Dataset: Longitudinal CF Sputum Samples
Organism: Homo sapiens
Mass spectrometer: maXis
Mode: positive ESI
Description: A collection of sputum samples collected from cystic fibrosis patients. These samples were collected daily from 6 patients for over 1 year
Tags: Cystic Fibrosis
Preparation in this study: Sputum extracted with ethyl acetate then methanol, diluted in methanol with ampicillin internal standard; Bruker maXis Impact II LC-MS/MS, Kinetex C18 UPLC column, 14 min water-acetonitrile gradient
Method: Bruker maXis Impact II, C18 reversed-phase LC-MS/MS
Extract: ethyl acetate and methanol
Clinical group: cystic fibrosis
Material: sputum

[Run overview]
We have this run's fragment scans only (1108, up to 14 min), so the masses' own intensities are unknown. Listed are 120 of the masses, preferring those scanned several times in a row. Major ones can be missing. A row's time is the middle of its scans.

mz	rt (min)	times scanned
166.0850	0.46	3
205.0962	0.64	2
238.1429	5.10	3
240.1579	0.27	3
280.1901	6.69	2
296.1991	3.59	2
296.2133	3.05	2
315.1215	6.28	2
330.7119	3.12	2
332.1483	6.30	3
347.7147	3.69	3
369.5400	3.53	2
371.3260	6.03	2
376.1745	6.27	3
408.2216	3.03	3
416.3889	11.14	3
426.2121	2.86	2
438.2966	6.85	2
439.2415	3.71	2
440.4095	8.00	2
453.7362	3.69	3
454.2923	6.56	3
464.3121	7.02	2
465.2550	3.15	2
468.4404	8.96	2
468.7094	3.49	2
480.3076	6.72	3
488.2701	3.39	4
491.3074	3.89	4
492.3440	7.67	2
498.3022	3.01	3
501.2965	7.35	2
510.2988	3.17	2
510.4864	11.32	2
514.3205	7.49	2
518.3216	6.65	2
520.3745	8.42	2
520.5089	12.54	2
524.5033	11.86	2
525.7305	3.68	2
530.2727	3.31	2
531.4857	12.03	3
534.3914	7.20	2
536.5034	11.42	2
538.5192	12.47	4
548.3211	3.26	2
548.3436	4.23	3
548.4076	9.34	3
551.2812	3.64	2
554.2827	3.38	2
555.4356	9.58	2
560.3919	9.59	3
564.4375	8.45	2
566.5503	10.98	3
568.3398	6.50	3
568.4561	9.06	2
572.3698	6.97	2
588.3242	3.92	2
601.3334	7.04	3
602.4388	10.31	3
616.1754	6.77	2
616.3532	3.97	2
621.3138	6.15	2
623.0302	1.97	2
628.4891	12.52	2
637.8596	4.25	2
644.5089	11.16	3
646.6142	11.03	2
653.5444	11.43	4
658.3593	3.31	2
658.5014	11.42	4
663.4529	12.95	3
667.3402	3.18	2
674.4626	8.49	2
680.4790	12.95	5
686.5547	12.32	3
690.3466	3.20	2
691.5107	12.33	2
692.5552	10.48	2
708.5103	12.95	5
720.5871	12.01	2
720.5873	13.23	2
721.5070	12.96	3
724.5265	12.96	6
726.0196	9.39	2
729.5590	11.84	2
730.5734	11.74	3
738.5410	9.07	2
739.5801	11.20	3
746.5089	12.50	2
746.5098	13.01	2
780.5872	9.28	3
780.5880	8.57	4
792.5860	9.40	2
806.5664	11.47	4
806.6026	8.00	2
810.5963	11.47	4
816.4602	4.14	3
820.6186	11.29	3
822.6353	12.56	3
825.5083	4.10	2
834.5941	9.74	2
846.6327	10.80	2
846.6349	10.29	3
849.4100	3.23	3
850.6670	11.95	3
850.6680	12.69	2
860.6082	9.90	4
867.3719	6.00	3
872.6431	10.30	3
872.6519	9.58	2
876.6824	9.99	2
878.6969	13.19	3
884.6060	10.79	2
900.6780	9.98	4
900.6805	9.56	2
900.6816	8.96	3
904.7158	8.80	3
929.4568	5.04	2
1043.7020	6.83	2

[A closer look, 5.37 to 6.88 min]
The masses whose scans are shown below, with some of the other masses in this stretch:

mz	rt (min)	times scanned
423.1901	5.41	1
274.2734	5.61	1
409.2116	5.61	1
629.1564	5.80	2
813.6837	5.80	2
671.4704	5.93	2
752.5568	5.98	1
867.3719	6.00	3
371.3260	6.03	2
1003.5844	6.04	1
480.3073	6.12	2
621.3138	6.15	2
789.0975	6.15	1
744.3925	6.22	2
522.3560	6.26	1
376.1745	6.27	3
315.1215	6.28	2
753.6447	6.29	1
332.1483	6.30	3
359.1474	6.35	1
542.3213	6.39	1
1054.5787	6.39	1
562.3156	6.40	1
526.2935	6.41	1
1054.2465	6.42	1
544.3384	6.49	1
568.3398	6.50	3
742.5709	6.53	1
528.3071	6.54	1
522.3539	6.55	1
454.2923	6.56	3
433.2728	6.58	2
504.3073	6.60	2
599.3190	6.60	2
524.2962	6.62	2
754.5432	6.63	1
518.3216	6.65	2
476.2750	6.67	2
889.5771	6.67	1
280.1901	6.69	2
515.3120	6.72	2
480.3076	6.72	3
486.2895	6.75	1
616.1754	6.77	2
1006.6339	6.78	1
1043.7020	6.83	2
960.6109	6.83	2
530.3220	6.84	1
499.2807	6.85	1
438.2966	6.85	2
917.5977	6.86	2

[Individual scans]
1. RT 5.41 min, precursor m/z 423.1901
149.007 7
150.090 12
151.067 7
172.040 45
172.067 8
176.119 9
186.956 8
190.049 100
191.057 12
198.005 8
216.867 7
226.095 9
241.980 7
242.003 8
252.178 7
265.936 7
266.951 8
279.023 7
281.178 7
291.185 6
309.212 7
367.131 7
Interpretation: Ion C24H27N2O5+, likely [M+H]+ of C24H26N2O5; structure open.
Annotated peaks: 150.090 = C9H12NO+; 190.049 = C10H8NO3+; 191.057 = C10H9NO3+•; 291.185 = C20H23N2+

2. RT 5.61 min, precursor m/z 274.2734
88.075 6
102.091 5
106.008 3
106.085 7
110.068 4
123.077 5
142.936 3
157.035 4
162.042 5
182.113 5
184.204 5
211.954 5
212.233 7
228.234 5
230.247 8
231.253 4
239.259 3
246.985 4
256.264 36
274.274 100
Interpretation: Ion C16H36NO2+, likely [M+H]+ of C16H35NO2; structure open.

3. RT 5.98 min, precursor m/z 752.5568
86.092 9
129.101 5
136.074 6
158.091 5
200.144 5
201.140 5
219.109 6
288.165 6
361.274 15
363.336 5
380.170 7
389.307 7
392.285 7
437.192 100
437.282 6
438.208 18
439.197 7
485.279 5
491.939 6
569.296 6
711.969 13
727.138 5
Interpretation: Ion formula probably C43H79NO7P+. This scan alone may not settle the call. Much of the strong signal is not assigned to this ion.

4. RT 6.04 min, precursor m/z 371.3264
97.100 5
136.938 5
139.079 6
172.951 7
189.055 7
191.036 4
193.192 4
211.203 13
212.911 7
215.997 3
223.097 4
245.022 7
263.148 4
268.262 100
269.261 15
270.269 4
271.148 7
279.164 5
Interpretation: Ion formula C21H43N2O3+; adduct and structure open. This scan alone may not settle the call.
Annotated peaks: 97.100 = C7H13+; 268.262 = C17H34NO+

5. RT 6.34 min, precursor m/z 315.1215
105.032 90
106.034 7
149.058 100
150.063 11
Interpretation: Ion formula C18H19O5+; adduct and structure open. This scan alone may not settle the call. Much of the strong signal is not assigned to this ion.

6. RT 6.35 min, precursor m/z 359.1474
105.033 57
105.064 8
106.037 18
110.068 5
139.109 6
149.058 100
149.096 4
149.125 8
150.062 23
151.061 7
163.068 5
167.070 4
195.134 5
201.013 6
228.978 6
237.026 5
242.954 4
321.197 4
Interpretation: Ion formula probably C20H23O6+. This ion alone may not settle the call.
Annotated peaks: 105.033 = C7H5O+; 149.058 = C9H9O2+; 167.070 = C9H11O3+

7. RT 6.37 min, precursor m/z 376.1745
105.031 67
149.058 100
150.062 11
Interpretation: Ion formula C20H26NO6+; adduct and structure open. This scan alone may not settle the call. Much of the strong signal is not assigned to this ion.

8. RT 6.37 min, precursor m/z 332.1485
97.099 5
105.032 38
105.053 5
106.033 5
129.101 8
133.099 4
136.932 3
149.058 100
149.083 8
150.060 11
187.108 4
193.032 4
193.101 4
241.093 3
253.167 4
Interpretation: C18H18O5, seen as [M+NH4]+; assigned to Diethylene glycol dibenzoate, O=C(OCCOCCOC(=O)c1ccccc1)c1ccccc1. Class: Benzene and substituted derivatives.
Annotated peaks: 105.032 = C7H5O+ benzoyl; 105.053 = C4H9O3+; 149.058 = C9H9O2+ (*CCOC(=O)c1ccccc1)
Possible structures for C18H18O5 [M+NH4]+ (probability): Diethylene glycol dibenzoate, O=C(OCCOCCOC(=O)c1ccccc1)c1ccccc1, p=0.95; none of these, p=0.05

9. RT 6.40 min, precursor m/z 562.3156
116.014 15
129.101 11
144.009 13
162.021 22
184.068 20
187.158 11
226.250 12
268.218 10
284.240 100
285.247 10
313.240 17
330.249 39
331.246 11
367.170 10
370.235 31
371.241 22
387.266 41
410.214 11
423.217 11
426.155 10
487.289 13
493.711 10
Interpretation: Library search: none. No formula scored well.

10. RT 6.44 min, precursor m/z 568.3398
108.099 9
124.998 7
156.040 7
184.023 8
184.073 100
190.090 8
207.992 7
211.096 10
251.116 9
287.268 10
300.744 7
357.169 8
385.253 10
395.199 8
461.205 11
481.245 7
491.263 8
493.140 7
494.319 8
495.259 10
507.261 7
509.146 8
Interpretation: A weak lead: LPC 22:6, C30H50NO7P, [M+H]+.
Annotated peaks: 124.998 = C2H6O4P+; 211.096 = C11H15O4+

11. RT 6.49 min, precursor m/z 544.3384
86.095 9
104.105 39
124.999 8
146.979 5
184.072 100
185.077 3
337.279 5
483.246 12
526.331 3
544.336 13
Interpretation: Likely the lipid LPC 20:4 (C28H50NO7P, [M+H]+).
Annotated peaks: 104.105 = C5H14NO+; 124.999 = C2H6O4P+; 544.336 = C28H51NO7P+ precursor

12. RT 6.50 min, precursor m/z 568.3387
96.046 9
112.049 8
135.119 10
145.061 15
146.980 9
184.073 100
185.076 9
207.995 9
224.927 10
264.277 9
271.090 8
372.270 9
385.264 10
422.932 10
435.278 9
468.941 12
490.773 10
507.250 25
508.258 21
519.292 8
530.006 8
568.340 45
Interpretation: A weak lead: LPC 22:6, C30H50NO7P, [M+H]+.

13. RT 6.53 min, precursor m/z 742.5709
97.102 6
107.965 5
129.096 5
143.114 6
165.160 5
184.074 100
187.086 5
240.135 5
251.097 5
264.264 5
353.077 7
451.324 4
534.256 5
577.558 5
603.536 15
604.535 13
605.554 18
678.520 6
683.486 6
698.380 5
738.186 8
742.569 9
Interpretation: Likely the lipid PC O-34:3 (C42H80NO7P, [M+H]+).
Annotated peaks: 604.535 = C39H72O4+•; 678.520 = C40H73NO5P+; 742.569 = C42H81NO7P+ precursor

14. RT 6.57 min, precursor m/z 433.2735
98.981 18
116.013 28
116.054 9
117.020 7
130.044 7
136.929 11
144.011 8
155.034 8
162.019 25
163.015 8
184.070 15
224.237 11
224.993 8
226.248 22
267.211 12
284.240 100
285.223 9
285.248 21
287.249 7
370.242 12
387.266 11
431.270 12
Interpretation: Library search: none. No formula scored well. Mass differences fit CH2O2 to 387.266.

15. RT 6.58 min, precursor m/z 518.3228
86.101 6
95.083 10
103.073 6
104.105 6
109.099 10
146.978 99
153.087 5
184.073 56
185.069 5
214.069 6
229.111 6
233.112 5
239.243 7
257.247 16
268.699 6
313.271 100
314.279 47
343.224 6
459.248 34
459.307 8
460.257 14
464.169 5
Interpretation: A weak lead: LPC 16:0, C24H50NO7P, [M+Na]+.
Annotated peaks: 153.087 = C7H14NaO2+; 257.247 = C16H33O2+; 313.271 = C19H37O3+; 343.224 = C22H31O3+

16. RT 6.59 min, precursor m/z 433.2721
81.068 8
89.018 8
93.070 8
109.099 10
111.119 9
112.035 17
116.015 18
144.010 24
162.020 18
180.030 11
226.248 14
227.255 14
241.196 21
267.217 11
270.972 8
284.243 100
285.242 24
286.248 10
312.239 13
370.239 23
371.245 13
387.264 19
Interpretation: Ion formula probably C21H41N2O5S+.
Annotated peaks: 93.070 = C7H9+; 109.099 = C8H13+; 116.015 = C4H6NOS+; 144.010 = C5H6NO2S+; 162.020 = C5H8NO3S+; 241.196 = C15H29S+; 285.242 = C17H33O3+; 370.239 = C20H36NO3S+; 387.264 = C20H39N2O3S+

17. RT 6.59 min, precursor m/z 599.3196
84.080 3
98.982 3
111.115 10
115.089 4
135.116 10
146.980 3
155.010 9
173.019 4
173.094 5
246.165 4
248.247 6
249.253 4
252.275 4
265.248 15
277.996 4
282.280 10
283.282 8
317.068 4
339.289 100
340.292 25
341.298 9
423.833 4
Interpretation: A weak lead: LPI 18:1, C27H51O12P, [M+H]+. This scan alone may not settle the call.
Annotated peaks: 111.115 = C8H15+; 135.116 = C10H15+; 155.010 = C3H8O5P+; 173.019 = C3H10O6P+; 339.289 = C21H39O3+

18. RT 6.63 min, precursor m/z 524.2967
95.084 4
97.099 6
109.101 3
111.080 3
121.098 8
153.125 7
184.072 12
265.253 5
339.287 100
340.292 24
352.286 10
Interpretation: Ion C24H47NO9P+, likely [M+H]+ of C24H46NO9P; structure open. This scan alone may not settle the call.
Annotated peaks: 339.287 = C21H39O3+

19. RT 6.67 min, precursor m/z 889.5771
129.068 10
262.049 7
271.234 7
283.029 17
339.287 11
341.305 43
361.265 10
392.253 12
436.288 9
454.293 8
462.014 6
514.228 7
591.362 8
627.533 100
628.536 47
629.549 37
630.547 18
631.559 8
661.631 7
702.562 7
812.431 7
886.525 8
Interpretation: Likely the lipid PI 38:3 (C47H85O13P, [M+H]+).
Annotated peaks: 339.287 = C21H39O3+; 392.253 = C23H36O5+•; 591.362 = C30H56O9P+; 627.533 = C41H71O4+; 629.549 = C41H73O4+; 631.559 = C41H75O4+

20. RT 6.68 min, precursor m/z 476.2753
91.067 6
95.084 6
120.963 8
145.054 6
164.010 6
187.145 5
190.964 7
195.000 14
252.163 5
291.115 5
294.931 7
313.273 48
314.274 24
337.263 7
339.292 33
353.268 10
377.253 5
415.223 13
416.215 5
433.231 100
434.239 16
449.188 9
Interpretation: Likely the lipid LPE 16:0 (C21H44NO7P, [M+Na]+).
Annotated peaks: 95.084 = C7H11+; 313.273 = C19H37O3+; 416.215 = C18H36NNaO6P+; 433.231 = C19H39NaO7P+

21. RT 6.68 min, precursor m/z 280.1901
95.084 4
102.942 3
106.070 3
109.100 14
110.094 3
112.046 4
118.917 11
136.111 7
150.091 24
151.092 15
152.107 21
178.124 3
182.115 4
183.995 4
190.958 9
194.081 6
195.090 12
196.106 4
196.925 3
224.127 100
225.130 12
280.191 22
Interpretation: Ion C16H26NO3+, likely [M+H]+ of C16H25NO3; structure open. This scan alone may not settle the call.
Annotated peaks: 95.084 = C7H11+; 109.100 = C8H13+; 136.111 = C9H14N+; 150.091 = C9H12NO+; 182.115 = C10H16NO2+; 224.127 = C12H18NO3+; 280.191 = C16H26NO3+ precursor

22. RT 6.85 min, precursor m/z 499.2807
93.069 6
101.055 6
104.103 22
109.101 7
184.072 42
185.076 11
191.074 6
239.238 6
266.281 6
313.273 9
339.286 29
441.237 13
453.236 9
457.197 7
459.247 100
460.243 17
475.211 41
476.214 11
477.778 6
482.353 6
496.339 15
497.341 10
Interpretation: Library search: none. No formula scored well. Fragments with one fitting formula: 109.101 C8H13+, 93.069 C7H9+.

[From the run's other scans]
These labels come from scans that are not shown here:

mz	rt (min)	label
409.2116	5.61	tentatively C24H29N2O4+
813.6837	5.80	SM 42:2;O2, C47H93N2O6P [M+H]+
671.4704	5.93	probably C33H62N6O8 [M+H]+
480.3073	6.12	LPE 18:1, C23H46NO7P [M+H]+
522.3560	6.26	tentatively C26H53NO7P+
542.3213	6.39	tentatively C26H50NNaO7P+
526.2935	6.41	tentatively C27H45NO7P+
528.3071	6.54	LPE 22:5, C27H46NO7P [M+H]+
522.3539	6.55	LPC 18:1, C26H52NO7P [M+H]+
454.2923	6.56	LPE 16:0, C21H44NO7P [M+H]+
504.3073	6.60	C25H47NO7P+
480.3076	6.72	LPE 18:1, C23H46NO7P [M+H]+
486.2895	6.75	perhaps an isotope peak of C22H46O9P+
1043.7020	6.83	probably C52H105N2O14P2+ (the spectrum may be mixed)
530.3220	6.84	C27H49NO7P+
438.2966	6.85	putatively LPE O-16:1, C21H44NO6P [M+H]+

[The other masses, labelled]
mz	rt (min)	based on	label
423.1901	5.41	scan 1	probably C24H26N2O5 [M+H]+
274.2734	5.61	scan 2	probably C16H35NO2 [M+H]+
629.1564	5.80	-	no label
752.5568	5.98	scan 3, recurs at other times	tentatively C43H79NO7P+ (the spectrum may be mixed) (perhaps background, or a peak's tail)
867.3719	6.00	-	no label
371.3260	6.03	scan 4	probably C21H43N2O3+
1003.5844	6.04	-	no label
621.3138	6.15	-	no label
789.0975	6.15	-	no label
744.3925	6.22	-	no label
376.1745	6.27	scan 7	probably C20H26NO6+ (the spectrum may be mixed)
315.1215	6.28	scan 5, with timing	probably [M+H]+ of the molecule that gives 332.1483 (Diethylene glycol dibenzoate), usually a lab contaminant
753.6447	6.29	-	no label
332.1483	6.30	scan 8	Diethylene glycol dibenzoate, C18H18O5 [M+NH4]+, usually a lab contaminant
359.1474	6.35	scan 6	tentatively C20H23O6+
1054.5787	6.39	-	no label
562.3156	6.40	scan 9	no label
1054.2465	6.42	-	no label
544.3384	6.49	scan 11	likely LPC 20:4, C28H50NO7P [M+H]+
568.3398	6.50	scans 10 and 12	tentatively LPC 22:6, C30H50NO7P [M+H]+
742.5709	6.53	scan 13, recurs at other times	likely PC O-34:3, C42H80NO7P [M+H]+ (perhaps background, or a peak's tail)
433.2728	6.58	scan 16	tentatively C21H41N2O5S+
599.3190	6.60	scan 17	tentatively LPI 18:1, C27H51O12P [M+H]+
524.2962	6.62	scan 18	probably C24H46NO9P [M+H]+
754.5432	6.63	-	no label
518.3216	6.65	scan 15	tentatively LPC 16:0, C24H50NO7P [M+Na]+
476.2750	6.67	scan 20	likely LPE 16:0, C21H44NO7P [M+Na]+
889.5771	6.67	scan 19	likely PI 38:3, C47H85O13P [M+H]+
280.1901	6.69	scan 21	probably C16H25NO3 [M+H]+
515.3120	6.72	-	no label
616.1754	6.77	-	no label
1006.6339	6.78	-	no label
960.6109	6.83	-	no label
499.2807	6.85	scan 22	no label
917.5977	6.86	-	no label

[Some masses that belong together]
- At 6.30 min, 2 masses probably come from one molecule, Diethylene glycol dibenzoate (C18H18O5), usually a lab contaminant: 332.1483 [M+NH4]+ and 315.1215 [M+H]+.